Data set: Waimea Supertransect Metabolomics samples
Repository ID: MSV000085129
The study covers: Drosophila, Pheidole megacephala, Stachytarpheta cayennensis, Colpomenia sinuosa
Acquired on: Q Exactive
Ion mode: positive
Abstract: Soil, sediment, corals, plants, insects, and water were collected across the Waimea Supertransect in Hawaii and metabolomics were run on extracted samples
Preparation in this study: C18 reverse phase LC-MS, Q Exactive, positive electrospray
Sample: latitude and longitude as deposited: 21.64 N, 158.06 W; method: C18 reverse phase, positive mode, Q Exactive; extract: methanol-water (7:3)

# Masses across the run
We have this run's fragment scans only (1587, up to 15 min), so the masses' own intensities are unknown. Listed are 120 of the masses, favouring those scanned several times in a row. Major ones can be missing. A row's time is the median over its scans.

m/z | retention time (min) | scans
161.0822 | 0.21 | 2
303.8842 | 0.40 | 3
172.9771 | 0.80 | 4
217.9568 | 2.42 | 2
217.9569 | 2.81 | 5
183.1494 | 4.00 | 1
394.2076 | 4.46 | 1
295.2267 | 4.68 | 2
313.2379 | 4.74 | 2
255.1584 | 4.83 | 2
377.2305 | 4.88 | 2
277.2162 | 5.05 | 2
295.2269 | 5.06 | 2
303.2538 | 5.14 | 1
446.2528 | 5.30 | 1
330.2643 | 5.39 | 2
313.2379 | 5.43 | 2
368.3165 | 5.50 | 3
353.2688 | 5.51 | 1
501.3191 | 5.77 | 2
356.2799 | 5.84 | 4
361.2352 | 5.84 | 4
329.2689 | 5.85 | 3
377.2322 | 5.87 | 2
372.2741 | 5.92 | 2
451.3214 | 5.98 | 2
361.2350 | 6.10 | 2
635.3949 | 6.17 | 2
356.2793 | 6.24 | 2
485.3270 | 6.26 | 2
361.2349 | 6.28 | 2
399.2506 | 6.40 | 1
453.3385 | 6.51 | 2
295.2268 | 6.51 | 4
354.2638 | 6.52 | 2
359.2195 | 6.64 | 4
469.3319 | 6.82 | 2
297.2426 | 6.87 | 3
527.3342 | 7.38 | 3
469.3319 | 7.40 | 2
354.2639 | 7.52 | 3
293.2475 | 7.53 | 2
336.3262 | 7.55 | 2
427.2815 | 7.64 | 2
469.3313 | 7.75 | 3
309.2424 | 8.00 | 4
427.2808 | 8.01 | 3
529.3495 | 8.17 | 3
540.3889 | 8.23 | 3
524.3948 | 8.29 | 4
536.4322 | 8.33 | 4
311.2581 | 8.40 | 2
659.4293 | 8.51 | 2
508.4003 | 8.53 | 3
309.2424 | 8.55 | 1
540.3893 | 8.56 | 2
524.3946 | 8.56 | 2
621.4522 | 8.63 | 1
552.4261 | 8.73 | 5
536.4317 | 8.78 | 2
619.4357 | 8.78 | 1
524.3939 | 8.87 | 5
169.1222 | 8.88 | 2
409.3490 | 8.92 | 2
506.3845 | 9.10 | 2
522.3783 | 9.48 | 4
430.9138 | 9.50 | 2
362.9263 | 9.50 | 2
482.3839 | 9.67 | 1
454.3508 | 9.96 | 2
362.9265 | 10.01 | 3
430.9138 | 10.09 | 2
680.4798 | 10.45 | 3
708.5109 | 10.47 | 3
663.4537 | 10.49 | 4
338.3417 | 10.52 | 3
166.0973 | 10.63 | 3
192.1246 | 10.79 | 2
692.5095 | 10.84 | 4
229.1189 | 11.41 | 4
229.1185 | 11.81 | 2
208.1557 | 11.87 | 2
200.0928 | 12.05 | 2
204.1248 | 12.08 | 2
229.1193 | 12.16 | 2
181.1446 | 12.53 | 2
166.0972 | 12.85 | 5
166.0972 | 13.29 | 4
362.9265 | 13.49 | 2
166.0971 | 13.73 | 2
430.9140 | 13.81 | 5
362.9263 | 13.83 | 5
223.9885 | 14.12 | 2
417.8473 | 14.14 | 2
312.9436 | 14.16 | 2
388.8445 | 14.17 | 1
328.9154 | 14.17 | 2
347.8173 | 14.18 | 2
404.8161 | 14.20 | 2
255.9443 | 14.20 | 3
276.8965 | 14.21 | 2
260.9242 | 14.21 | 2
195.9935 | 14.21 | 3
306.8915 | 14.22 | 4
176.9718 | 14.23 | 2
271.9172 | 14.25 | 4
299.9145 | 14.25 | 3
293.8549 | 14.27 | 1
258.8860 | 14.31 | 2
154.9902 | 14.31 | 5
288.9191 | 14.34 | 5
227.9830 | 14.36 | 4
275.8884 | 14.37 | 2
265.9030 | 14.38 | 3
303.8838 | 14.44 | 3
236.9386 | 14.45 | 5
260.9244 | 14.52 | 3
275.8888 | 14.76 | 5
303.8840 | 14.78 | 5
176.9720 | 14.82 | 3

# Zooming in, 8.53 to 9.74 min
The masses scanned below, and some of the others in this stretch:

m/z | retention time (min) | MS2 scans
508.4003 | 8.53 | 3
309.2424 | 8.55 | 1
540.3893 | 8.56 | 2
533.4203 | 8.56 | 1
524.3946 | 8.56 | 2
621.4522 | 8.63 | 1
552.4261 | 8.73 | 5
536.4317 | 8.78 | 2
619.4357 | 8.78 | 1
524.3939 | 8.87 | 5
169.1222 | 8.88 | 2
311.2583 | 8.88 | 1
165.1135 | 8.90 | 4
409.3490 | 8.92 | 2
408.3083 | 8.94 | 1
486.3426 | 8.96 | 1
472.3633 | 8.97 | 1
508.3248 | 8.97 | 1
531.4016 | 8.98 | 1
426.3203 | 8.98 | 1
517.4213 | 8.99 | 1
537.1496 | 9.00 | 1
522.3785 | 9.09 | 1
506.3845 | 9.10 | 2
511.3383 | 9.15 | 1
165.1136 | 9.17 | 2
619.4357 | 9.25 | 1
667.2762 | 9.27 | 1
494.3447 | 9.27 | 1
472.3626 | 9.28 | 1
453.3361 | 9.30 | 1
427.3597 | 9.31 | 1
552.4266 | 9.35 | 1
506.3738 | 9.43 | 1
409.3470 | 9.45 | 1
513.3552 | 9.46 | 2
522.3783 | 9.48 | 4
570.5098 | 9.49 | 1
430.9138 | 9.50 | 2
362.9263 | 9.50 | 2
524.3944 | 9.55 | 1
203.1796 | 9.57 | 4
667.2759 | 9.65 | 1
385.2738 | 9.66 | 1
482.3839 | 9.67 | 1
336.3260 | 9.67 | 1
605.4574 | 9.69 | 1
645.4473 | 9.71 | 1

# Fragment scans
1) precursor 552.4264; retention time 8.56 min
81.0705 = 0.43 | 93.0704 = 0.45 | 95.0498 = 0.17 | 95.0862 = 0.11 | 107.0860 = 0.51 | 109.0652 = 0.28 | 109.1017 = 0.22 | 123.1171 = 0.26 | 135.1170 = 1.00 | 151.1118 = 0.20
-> Best ion formula, uncertain: C32H58NO6+. Estimated probability 0.67.
Fragment ions:
151.1118: C10H15O+
135.1170: C10H15+
123.1171: C9H15+
109.1017: C8H13+
109.0652: C7H9O+
107.0860: C8H11+
95.0862: C7H11+
95.0498: C6H7O+
93.0704: C7H9+
81.0705: C6H9+

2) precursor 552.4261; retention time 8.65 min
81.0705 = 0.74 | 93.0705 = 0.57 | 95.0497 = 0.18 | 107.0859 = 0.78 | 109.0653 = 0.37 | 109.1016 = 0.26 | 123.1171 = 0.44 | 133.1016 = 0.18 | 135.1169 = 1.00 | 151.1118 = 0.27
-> Best ion formula, uncertain: C32H58NO6+. Estimated probability 0.67.
Fragment ions:
151.1118: C10H15O+
135.1169: C10H15+
133.1016: C10H13+
123.1171: C9H15+
109.1016: C8H13+
109.0653: C7H9O+
107.0859: C8H11+
95.0497: C6H7O+
93.0705: C7H9+
81.0705: C6H9+

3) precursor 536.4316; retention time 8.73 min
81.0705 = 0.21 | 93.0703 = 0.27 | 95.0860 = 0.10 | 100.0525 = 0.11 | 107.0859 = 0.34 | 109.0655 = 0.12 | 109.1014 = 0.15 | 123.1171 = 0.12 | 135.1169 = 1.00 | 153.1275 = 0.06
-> Ion C32H58NO5+, likely [M+NH4]+ of C32H54O5; structure open. Estimated probability 0.71.
Fragment ions:
153.1275: C10H17O+
135.1169: C10H15+
123.1171: C9H15+
109.1014: C8H13+
109.0655: C7H9O+
107.0859: C8H11+
95.0860: C7H11+
93.0703: C7H9+
81.0705: C6H9+

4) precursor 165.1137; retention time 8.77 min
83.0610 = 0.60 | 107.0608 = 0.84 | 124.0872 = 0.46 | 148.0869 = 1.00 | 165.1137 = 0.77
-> The ion is C8H13N4+. Estimated probability 1.00.
Fragment ions:
165.1137: C8H13N4+ precursor
148.0869: C8H10N3+ loss of NH3
124.0872: C6H10N3+ loss of C2H3N
107.0608: C6H7N2+ loss of C2H6N2
83.0610: C4H7N2+ loss of C4H6N2

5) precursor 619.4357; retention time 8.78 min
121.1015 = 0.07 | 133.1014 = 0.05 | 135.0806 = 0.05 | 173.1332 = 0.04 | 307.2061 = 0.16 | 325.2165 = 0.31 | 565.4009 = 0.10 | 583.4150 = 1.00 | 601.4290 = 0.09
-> Ion C40H59O5+, likely [M+H]+ of C40H58O5; structure open. Estimated probability 0.81.
Fragment ions:
601.4290: C40H57O4+ loss of H2O
583.4150: C40H55O3+ loss of 2 H2O
325.2165: C22H29O2+
307.2061: C22H27O+
173.1332: C13H17+
135.0806: C9H11O+
133.1014: C10H13+
121.1015: C9H13+

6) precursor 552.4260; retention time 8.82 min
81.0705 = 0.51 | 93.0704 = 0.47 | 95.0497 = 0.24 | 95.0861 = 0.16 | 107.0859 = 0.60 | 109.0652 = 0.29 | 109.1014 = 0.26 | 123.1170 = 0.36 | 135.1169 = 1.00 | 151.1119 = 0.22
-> Best ion formula, uncertain: C32H58NO6+. Estimated probability 0.67.
Fragment ions:
151.1119: C10H15O+
135.1169: C10H15+
123.1170: C9H15+
109.1014: C8H13+
109.0652: C7H9O+
107.0859: C8H11+
95.0861: C7H11+
95.0497: C6H7O+
93.0704: C7H9+
81.0705: C6H9+

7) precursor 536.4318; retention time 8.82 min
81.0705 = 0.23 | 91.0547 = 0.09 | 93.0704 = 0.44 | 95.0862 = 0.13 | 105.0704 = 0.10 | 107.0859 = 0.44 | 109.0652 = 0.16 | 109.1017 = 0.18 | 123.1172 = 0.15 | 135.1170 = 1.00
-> Best ion formula, uncertain: C32H58NO5+. Estimated probability 0.71.
Fragment ions:
135.1170: C10H15+
123.1172: C9H15+
109.1017: C8H13+
109.0652: C7H9O+
107.0859: C8H11+
105.0704: C8H9+
95.0862: C7H11+
93.0704: C7H9+
91.0547: C7H7+
81.0705: C6H9+

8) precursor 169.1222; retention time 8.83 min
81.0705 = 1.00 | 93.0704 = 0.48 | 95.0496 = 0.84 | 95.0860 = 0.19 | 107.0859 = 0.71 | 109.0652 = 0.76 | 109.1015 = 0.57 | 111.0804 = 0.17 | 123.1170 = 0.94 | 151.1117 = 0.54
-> The ion is C10H17O2+. Estimated probability 1.00.
Fragment ions:
151.1117: C10H15O+ loss of H2O
123.1170: C9H15+ loss of CH2O2
111.0804: C7H11O+ loss of C3H6O
109.1015: C8H13+ loss of C2H4O2
109.0652: C7H9O+ loss of C3H8O
107.0859: C8H11+ loss of C2H6O2
95.0860: C7H11+ loss of C3H6O2
95.0496: C6H7O+ loss of C4H10O
93.0704: C7H9+ loss of C3H8O2
81.0705: C6H9+ loss of C4H8O2

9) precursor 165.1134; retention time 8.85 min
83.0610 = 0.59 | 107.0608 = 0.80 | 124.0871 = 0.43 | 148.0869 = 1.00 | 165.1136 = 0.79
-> The ion is C8H13N4+. Estimated probability 1.00.
Fragment ions:
165.1136: C8H13N4+ precursor
148.0869: C8H10N3+ loss of NH3
124.0871: C6H10N3+ loss of C2H3N
107.0608: C6H7N2+ loss of C2H6N2
83.0610: C4H7N2+ loss of C4H6N2

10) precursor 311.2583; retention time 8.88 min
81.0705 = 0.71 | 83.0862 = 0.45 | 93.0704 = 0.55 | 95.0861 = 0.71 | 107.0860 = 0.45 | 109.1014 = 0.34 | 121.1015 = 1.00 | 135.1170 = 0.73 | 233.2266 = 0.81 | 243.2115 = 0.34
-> The ion is C19H35O3+. Estimated probability 1.00.
Fragment ions:
243.2115: C18H27+
233.2266: C17H29+ loss of C2H6O3
135.1170: C10H15+
121.1015: C9H13+
109.1014: C8H13+
107.0860: C8H11+
95.0861: C7H11+
93.0704: C7H9+
83.0862: C6H11+
81.0705: C6H9+

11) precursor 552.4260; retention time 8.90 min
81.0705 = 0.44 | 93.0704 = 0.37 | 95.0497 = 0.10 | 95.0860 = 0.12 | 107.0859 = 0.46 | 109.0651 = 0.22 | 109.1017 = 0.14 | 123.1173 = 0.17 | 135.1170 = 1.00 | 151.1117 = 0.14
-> Best ion formula, uncertain: C32H58NO6+. Estimated probability 0.67.
Fragment ions:
151.1117: C10H15O+
135.1170: C10H15+
123.1173: C9H15+
109.1017: C8H13+
109.0651: C7H9O+
107.0859: C8H11+
95.0860: C7H11+
95.0497: C6H7O+
93.0704: C7H9+
81.0705: C6H9+

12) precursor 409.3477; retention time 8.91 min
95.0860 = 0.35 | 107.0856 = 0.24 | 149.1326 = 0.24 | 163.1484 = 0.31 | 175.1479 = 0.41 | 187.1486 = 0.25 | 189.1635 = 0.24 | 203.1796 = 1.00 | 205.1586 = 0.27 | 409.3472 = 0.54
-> The ion is C29H45O+. Estimated probability 0.99.
Fragment ions:
409.3472: C29H45O+ precursor
205.1586: C14H21O+
203.1796: C15H23+
189.1635: C14H21+
187.1486: C14H19+
175.1479: C13H19+
163.1484: C12H19+
149.1326: C11H17+
107.0856: C8H11+
95.0860: C7H11+

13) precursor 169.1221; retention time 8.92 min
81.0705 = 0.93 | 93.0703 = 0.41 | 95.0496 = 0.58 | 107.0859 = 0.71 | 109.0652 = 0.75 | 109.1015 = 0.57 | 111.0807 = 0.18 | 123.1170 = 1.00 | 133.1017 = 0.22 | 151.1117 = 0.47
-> The ion is C10H17O2+. Estimated probability 1.00.
Fragment ions:
151.1117: C10H15O+ loss of H2O
133.1017: C10H13+ loss of 2 H2O
123.1170: C9H15+ loss of CH2O2
111.0807: C7H11O+ loss of C3H6O
109.1015: C8H13+ loss of C2H4O2
109.0652: C7H9O+ loss of C3H8O
107.0859: C8H11+ loss of C2H6O2
95.0496: C6H7O+ loss of C4H10O
93.0703: C7H9+ loss of C3H8O2
81.0705: C6H9+ loss of C4H8O2

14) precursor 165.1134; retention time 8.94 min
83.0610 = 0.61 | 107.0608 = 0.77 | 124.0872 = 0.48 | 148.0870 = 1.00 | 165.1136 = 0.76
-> The ion is C8H13N4+. Estimated probability 1.00.
Fragment ions:
165.1136: C8H13N4+ precursor
148.0870: C8H10N3+ loss of NH3
124.0872: C6H10N3+ loss of C2H3N
107.0608: C6H7N2+ loss of C2H6N2
83.0610: C4H7N2+ loss of C4H6N2

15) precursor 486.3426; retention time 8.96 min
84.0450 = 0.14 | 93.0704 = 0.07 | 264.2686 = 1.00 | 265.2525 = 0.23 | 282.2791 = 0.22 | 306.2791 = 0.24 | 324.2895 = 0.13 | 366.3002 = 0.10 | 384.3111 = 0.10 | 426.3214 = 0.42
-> Tentatively [(2S,3S,4R)-2-acetamido-3,4-diacetyloxyoctadecyl] acetate, CCCCCCCCCCCCCCC(OC(C)=O)C(OC(C)=O)C(COC(C)=O)NC(C)=O or a related isomer (C26H47NO7, [M+H]+). Estimated probability 0.51. Likely class: Carboxylic acids and derivatives.
Fragment ions:
426.3214: C24H44NO5+ loss of C2H4O2
384.3111: C22H42NO4+
366.3002: C22H40NO3+
324.2895: C20H38NO2+
306.2791: C20H36NO+
282.2791: C18H36NO+
265.2525: C18H33O+
264.2686: C18H34N+
93.0704: C7H9+
84.0450: C4H6NO+
Structure candidates for C26H47NO7 [M+H]+, most likely first:
[(2S,3S,4R)-2-acetamido-3,4-diacetyloxyoctadecyl] acetate, CCCCCCCCCCCCCCC(OC(C)=O)C(OC(C)=O)C(COC(C)=O)NC(C)=O, p=0.32
CC(=O)NC(COC(C)=O)C(OC(C)=O)C(CCCCCCCCCCCC(C)C)OC(C)=O (in silico), p=0.06
not listed, p=0.62

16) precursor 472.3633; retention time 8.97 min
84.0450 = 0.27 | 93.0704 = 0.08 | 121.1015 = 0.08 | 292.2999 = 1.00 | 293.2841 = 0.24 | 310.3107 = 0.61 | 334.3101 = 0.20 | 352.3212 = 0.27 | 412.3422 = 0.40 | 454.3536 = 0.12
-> Ion C26H50NO6+, likely [M+H]+ of C26H49NO6; structure open. Estimated probability 0.90. Likely class: Carboxylic acids and derivatives.
Fragment ions:
454.3536: C26H48NO5+ loss of H2O
412.3422: C24H46NO4+ loss of C2H4O2
352.3212: C22H42NO2+
334.3101: C22H40NO+
310.3107: C20H40NO+
293.2841: C20H37O+
292.2999: C20H38N+
121.1015: C9H13+
93.0704: C7H9+
84.0450: C4H6NO+

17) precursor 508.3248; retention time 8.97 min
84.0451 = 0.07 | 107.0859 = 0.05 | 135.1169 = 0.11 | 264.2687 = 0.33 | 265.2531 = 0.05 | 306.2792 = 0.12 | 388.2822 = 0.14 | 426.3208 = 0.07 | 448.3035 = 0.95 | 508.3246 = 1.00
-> Comes out with scan 15, and the two masses fit one molecule, C26H47NO7, as [M+H]+ there and [M+Na]+ here. So this ion is probably C26H47NNaO7+.
Fragment ions:
508.3246: C26H47NNaO7+ precursor
448.3035: C24H43NNaO5+ loss of C2H4O2
388.2822: C22H39NNaO3+
306.2792: C20H36NO+
265.2531: C18H33O+
264.2687: C18H34N+
135.1169: C10H15+
107.0859: C8H11+
84.0451: C4H6NO+
Structure candidates for C26H47NO7 [M+Na]+, most likely first:
[(2S,3S,4R)-2-acetamido-3,4-diacetyloxyoctadecyl] acetate, CCCCCCCCCCCCCCC(OC(C)=O)C(OC(C)=O)C(COC(C)=O)NC(C)=O, p=0.33
CC(=O)NC(COC(C)=O)C(OC(C)=O)C(CCCCCCCCCCCC(C)C)OC(C)=O (in silico), p=0.07
[(2R,3R,6S)-2-acetamido-3,6-diacetyloxyoctadecyl] acetate, CCCCCCCCCCCCC(CCC(OC(C)=O)C(COC(C)=O)NC(C)=O)OC(C)=O, p=0.05
not listed, p=0.55

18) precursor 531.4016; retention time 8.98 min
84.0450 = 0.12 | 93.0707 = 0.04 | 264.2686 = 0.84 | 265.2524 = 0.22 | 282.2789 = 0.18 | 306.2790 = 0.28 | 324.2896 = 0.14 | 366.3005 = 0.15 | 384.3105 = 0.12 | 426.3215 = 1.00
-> By mass alone: 84.0450 C4H6NO+. Candidate ion formulas, none certain: C28H55N2O7+ 0.38. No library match.

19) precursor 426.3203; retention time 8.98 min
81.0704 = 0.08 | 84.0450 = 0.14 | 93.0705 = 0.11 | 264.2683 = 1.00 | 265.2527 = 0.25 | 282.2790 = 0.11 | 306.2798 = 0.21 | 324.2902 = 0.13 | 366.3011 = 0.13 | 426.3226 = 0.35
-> Ion C24H44NO5+, likely [M+H]+ of C24H43NO5; structure open. Estimated probability 0.71.
Fragment ions:
426.3226: C24H44NO5+ precursor
366.3011: C22H40NO3+ loss of C2H4O2
324.2902: C20H38NO2+
306.2798: C20H36NO+
282.2790: C18H36NO+
265.2527: C18H33O+
264.2683: C18H34N+
93.0705: C7H9+
84.0450: C4H6NO+
81.0704: C6H9+
Structure candidates, most likely first:
N,O,O-Triacetylsphingosine, CCCCCCCCCCCCCC=CC(OC(C)=O)C(COC(C)=O)NC(C)=O as [M+H]+, p=0.41
CCCCCCCCCCCCCCC(O)C(OC(C)=O)C(COC(C)=O)NC(C)=O as [M+H-H2O]+, p=0.07
CCCCCCCCCCCCCCC(OC(C)=O)C(O)C(COC(C)=O)NC(C)=O as [M+H-H2O]+, p=0.06
CCCCCCCCCCCCCCC(OC(C)=O)C(OC(C)=O)C(CO)NC(C)=O as [M+H-H2O]+, p=0.05
not listed, p=0.41

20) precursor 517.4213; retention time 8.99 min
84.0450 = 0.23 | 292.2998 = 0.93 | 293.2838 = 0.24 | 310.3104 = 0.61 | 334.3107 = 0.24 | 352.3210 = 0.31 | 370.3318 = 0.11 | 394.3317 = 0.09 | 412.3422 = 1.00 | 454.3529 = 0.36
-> By mass alone: 84.0450 C4H6NO+. Commonly read as 84.0450 (glutamate or glutamine fragment), though other structures fit. Candidate ion formulas, none certain: C28H57N2O6+ 0.40. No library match.

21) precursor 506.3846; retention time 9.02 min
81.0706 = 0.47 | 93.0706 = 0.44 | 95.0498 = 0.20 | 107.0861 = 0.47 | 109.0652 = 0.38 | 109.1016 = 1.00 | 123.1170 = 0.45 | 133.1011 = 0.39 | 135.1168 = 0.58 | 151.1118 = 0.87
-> The ion is C30H52NO5+. Estimated probability 0.99. Likely class: Prenol lipids.
Fragment ions:
151.1118: C10H15O+
135.1168: C10H15+
133.1011: C10H13+
123.1170: C9H15+
109.1016: C8H13+
109.0652: C7H9O+
107.0861: C8H11+
95.0498: C6H7O+
93.0706: C7H9+
81.0706: C6H9+

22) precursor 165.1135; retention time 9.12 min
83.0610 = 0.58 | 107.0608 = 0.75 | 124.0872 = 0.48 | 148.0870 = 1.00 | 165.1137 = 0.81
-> The ion is C8H13N4+. Estimated probability 1.00.
Fragment ions:
165.1137: C8H13N4+ precursor
148.0870: C8H10N3+ loss of NH3
124.0872: C6H10N3+ loss of C2H3N
107.0608: C6H7N2+ loss of C2H6N2
83.0610: C4H7N2+ loss of C4H6N2

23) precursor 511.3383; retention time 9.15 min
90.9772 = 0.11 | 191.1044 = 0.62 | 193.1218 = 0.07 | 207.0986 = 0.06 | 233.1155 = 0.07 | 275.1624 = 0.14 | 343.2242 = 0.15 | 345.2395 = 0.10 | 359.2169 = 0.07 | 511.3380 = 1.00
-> Ion C30H48NaO5+, likely [M+Na]+ of C30H48O5; structure open. Estimated probability 0.74. Likely class: Prenol lipids. Another ion of the same compound would help confirm this.
Fragment ions:
511.3380: C30H48NaO5+ precursor
345.2395: C20H34NaO3+
343.2242: C20H32NaO3+
275.1624: C15H24NaO3+
233.1155: C12H18NaO3+
207.0986: C10H16NaO3+
193.1218: C12H17O2+
191.1044: C10H16NaO2+

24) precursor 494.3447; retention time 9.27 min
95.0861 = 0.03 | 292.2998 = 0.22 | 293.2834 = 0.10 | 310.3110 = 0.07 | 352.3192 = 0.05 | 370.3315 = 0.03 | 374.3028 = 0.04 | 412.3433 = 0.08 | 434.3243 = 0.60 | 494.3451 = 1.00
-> Best ion formula, uncertain: C26H49NNaO6+. Estimated probability 0.60.
Fragment ions:
494.3451: C26H49NNaO6+ precursor
434.3243: C24H45NNaO4+ loss of C2H4O2
412.3433: C24H46NO4+ loss of C2H3NaO2
374.3028: C22H41NNaO2+
370.3315: C22H44NO3+
352.3192: C20H43NNaO2+
310.3110: C20H40NO+
292.2998: C20H38N+
95.0861: C7H11+

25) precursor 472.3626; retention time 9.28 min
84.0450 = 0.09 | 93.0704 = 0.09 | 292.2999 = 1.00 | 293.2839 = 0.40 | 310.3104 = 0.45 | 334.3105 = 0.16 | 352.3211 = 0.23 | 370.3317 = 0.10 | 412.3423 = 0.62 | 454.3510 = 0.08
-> Ion C26H50NO6+, likely [M+H]+ of C26H49NO6; structure open. Estimated probability 0.91. Likely class: Carboxylic acids and derivatives.
Fragment ions:
412.3423: C24H46NO4+ loss of C2H4O2
370.3317: C22H44NO3+
352.3211: C22H42NO2+
334.3105: C22H40NO+
310.3104: C20H40NO+
293.2839: C20H37O+
292.2999: C20H38N+
93.0704: C7H9+
84.0450: C4H6NO+

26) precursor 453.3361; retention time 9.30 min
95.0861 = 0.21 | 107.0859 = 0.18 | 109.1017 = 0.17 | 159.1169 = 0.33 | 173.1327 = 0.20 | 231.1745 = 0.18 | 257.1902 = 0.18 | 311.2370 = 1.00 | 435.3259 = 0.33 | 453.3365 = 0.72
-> The ion is C30H45O3+. Estimated probability 1.00. Likely class: Prenol lipids.
Fragment ions:
453.3365: C30H45O3+ precursor
435.3259: C30H43O2+ loss of H2O
311.2370: C22H31O+
257.1902: C18H25O+
231.1745: C16H23O+
173.1327: C13H17+
159.1169: C12H15+
109.1017: C8H13+
107.0859: C8H11+
95.0861: C7H11+

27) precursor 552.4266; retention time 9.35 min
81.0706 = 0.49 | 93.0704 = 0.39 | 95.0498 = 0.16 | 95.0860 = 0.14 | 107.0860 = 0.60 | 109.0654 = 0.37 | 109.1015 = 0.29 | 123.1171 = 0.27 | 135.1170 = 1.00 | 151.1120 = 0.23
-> Best ion formula, uncertain: C32H58NO6+. Estimated probability 0.67.
Fragment ions:
151.1120: C10H15O+
135.1170: C10H15+
123.1171: C9H15+
109.1015: C8H13+
109.0654: C7H9O+
107.0860: C8H11+
95.0860: C7H11+
95.0498: C6H7O+
93.0704: C7H9+
81.0706: C6H9+

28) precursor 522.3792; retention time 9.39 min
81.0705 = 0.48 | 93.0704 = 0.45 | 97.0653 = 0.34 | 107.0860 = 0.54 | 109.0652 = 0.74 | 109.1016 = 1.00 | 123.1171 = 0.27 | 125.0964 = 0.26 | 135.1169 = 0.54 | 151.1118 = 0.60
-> Best ion formula, uncertain: C30H52NO6+. Estimated probability 0.70.
Fragment ions:
151.1118: C10H15O+
135.1169: C10H15+
125.0964: C8H13O+
123.1171: C9H15+
109.1016: C8H13+
109.0652: C7H9O+
107.0860: C8H11+
97.0653: C6H9O+
93.0704: C7H9+
81.0705: C6H9+

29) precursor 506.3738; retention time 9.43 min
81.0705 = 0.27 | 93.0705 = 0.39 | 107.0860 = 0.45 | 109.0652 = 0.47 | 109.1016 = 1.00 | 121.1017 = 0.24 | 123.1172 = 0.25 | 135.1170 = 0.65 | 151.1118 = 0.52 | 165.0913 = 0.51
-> By mass alone: 135.1170 C10H15+, 123.1172 C9H15+, 121.1017 C9H13+, 109.1016 C8H13+, 109.0652 C7H9O+, 107.0860 C8H11+, 93.0705 C7H9+, 81.0705 C6H9+. Candidate ion formulas, none certain: C32H48N3O2+ 0.23. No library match.

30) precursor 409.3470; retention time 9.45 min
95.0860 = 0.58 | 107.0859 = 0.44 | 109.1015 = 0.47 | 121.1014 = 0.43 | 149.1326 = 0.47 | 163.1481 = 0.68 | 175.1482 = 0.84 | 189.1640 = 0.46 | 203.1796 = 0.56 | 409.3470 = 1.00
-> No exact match. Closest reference: methyl betulonate, C=C(C)C1CCC2(C(=O)OC)CCC3(C)C(CCC4C5(C)CCC(=O)C(C)(C)C5CCC43C)C12 ([M+H-H2O]+ 451.3571), shifted by -42.0106 (-C2H2O). That gives C29H45O+. The link is tentative.
Fragment ions:
409.3470: C29H45O+ precursor
203.1796: C15H23+
189.1640: C14H21+
175.1482: C13H19+
163.1481: C12H19+
149.1326: C11H17+
121.1014: C9H13+
109.1015: C8H13+
107.0859: C8H11+
95.0860: C7H11+

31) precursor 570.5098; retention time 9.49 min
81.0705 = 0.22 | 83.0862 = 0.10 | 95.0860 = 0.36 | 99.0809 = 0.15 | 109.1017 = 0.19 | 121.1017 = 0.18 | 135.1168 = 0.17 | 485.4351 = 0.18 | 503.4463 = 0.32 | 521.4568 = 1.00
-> Ion C34H68NO5+, likely [M+NH4]+ of C34H64O5; structure open. Estimated probability 0.98.
Fragment ions:
521.4568: C33H61O4+
503.4463: C33H59O3+
485.4351: C33H57O2+
135.1168: C10H15+
121.1017: C9H13+
109.1017: C8H13+
99.0809: C6H11O+
95.0860: C7H11+
83.0862: C6H11+
81.0705: C6H9+

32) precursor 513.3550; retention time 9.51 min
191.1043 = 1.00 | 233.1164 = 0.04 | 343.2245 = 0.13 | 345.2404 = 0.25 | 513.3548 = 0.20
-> Ion C30H50NaO5+, likely [M+Na]+ of C30H50O5; structure open. Estimated probability 0.76. Likely class: Prenol lipids.
Fragment ions:
513.3548: C30H50NaO5+ precursor
345.2404: C20H34NaO3+
343.2245: C20H32NaO3+
233.1164: C12H18NaO3+
191.1043: C10H16NaO2+

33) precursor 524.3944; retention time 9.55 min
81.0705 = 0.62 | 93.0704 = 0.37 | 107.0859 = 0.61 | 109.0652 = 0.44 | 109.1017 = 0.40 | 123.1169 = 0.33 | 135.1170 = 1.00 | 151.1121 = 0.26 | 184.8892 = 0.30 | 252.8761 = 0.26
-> Ion C30H54NO6+, likely [M+NH4]+ of C30H50O6; structure open. Estimated probability 0.76.
Fragment ions:
151.1121: C10H15O+
135.1170: C10H15+
123.1169: C9H15+
109.1017: C8H13+
109.0652: C7H9O+
107.0859: C8H11+
93.0704: C7H9+
81.0705: C6H9+

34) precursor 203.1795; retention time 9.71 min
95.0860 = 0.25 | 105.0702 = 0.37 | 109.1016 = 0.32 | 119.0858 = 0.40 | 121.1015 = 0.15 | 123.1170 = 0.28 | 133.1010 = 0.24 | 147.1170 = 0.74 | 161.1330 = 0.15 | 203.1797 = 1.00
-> The ion is C15H23+. Estimated probability 1.00.
Fragment ions:
203.1797: C15H23+ precursor
161.1330: C12H17+ loss of C3H6
147.1170: C11H15+ loss of C4H8
133.1010: C10H13+ loss of C5H10
123.1170: C9H15+ loss of C6H8
121.1015: C9H13+ loss of C6H10
119.0858: C9H11+ loss of C6H12
109.1016: C8H13+ loss of C7H10
105.0702: C8H9+ loss of C7H14
95.0860: C7H11+

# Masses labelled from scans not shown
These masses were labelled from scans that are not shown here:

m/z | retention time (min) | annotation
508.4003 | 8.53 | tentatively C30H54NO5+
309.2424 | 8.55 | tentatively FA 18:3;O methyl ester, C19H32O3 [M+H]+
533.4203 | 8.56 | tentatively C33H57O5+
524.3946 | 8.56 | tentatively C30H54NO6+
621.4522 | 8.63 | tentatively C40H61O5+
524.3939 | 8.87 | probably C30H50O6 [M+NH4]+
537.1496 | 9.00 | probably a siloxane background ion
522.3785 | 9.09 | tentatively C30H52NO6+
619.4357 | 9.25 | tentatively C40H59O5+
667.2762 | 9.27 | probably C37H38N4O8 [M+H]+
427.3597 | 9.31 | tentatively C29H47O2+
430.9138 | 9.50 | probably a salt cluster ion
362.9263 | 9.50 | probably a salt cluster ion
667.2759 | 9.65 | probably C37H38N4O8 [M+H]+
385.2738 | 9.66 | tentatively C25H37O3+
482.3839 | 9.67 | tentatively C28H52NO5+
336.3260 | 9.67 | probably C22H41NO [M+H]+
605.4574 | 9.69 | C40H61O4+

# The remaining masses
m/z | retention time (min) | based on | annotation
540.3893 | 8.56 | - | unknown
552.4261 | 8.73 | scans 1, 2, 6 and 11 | tentatively C32H58NO6+
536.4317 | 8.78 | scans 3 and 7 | probably C32H54O5 [M+NH4]+
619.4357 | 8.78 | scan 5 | probably C40H58O5 [M+H]+
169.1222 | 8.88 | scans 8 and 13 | C10H17O2+
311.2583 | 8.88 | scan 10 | C19H35O3+
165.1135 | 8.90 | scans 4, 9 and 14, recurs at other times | C8H13N4+ (perhaps background, or a peak's tail)
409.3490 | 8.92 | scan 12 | C29H45O+
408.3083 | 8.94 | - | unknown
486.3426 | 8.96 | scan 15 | tentatively [(2S,3S,4R)-2-acetamido-3,4-diacetyloxyoctadecyl] acetate or an isomer, C26H47NO7 [M+H]+
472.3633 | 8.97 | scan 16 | probably C26H49NO6 [M+H]+
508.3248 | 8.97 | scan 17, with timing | probably [M+Na]+ of the molecule that gives 486.3426 (C26H47NO7)
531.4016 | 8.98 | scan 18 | unknown
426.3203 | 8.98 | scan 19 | probably C24H43NO5 [M+H]+
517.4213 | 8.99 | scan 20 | unknown
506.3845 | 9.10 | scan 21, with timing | probably [M+NH4]+ of the molecule that gives 511.3383 (C30H48O5)
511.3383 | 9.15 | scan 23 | probably C30H48O5 [M+Na]+
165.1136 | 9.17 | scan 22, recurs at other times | C8H13N4+ (perhaps background, or a peak's tail)
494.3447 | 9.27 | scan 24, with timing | probably [M+Na]+ of the molecule that gives 472.3626 (C26H49NO6)
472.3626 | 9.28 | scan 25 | probably C26H49NO6 [M+H]+
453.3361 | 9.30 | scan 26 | C30H45O3+
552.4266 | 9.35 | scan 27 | tentatively C32H58NO6+
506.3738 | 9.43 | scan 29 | unknown
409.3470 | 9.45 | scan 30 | C29H45O+
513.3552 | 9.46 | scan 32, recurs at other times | probably C30H50O5 [M+Na]+ (perhaps background, or a peak's tail)
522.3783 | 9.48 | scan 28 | tentatively C30H52NO6+
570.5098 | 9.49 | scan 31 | probably C34H64O5 [M+NH4]+
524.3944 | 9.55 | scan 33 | probably C30H50O6 [M+NH4]+
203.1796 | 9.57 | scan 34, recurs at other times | C15H23+ (perhaps background, or a peak's tail)
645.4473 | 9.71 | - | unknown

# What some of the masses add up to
- At 8.96 min, 2 masses probably come from one molecule, tentatively [(2S,3S,4R)-2-acetamido-3,4-diacetyloxyoctadecyl] acetate or an isomer (C26H47NO7): 486.3426 [M+H]+ and 508.3248 [M+Na]+.
- At 9.15 min, 2 masses probably come from one molecule, C30H48O5: 511.3383 [M+Na]+ and 506.3845 [M+NH4]+.
- At 9.28 min, 2 masses probably come from one molecule, C26H49NO6: 472.3626 [M+H]+ and 494.3447 [M+Na]+.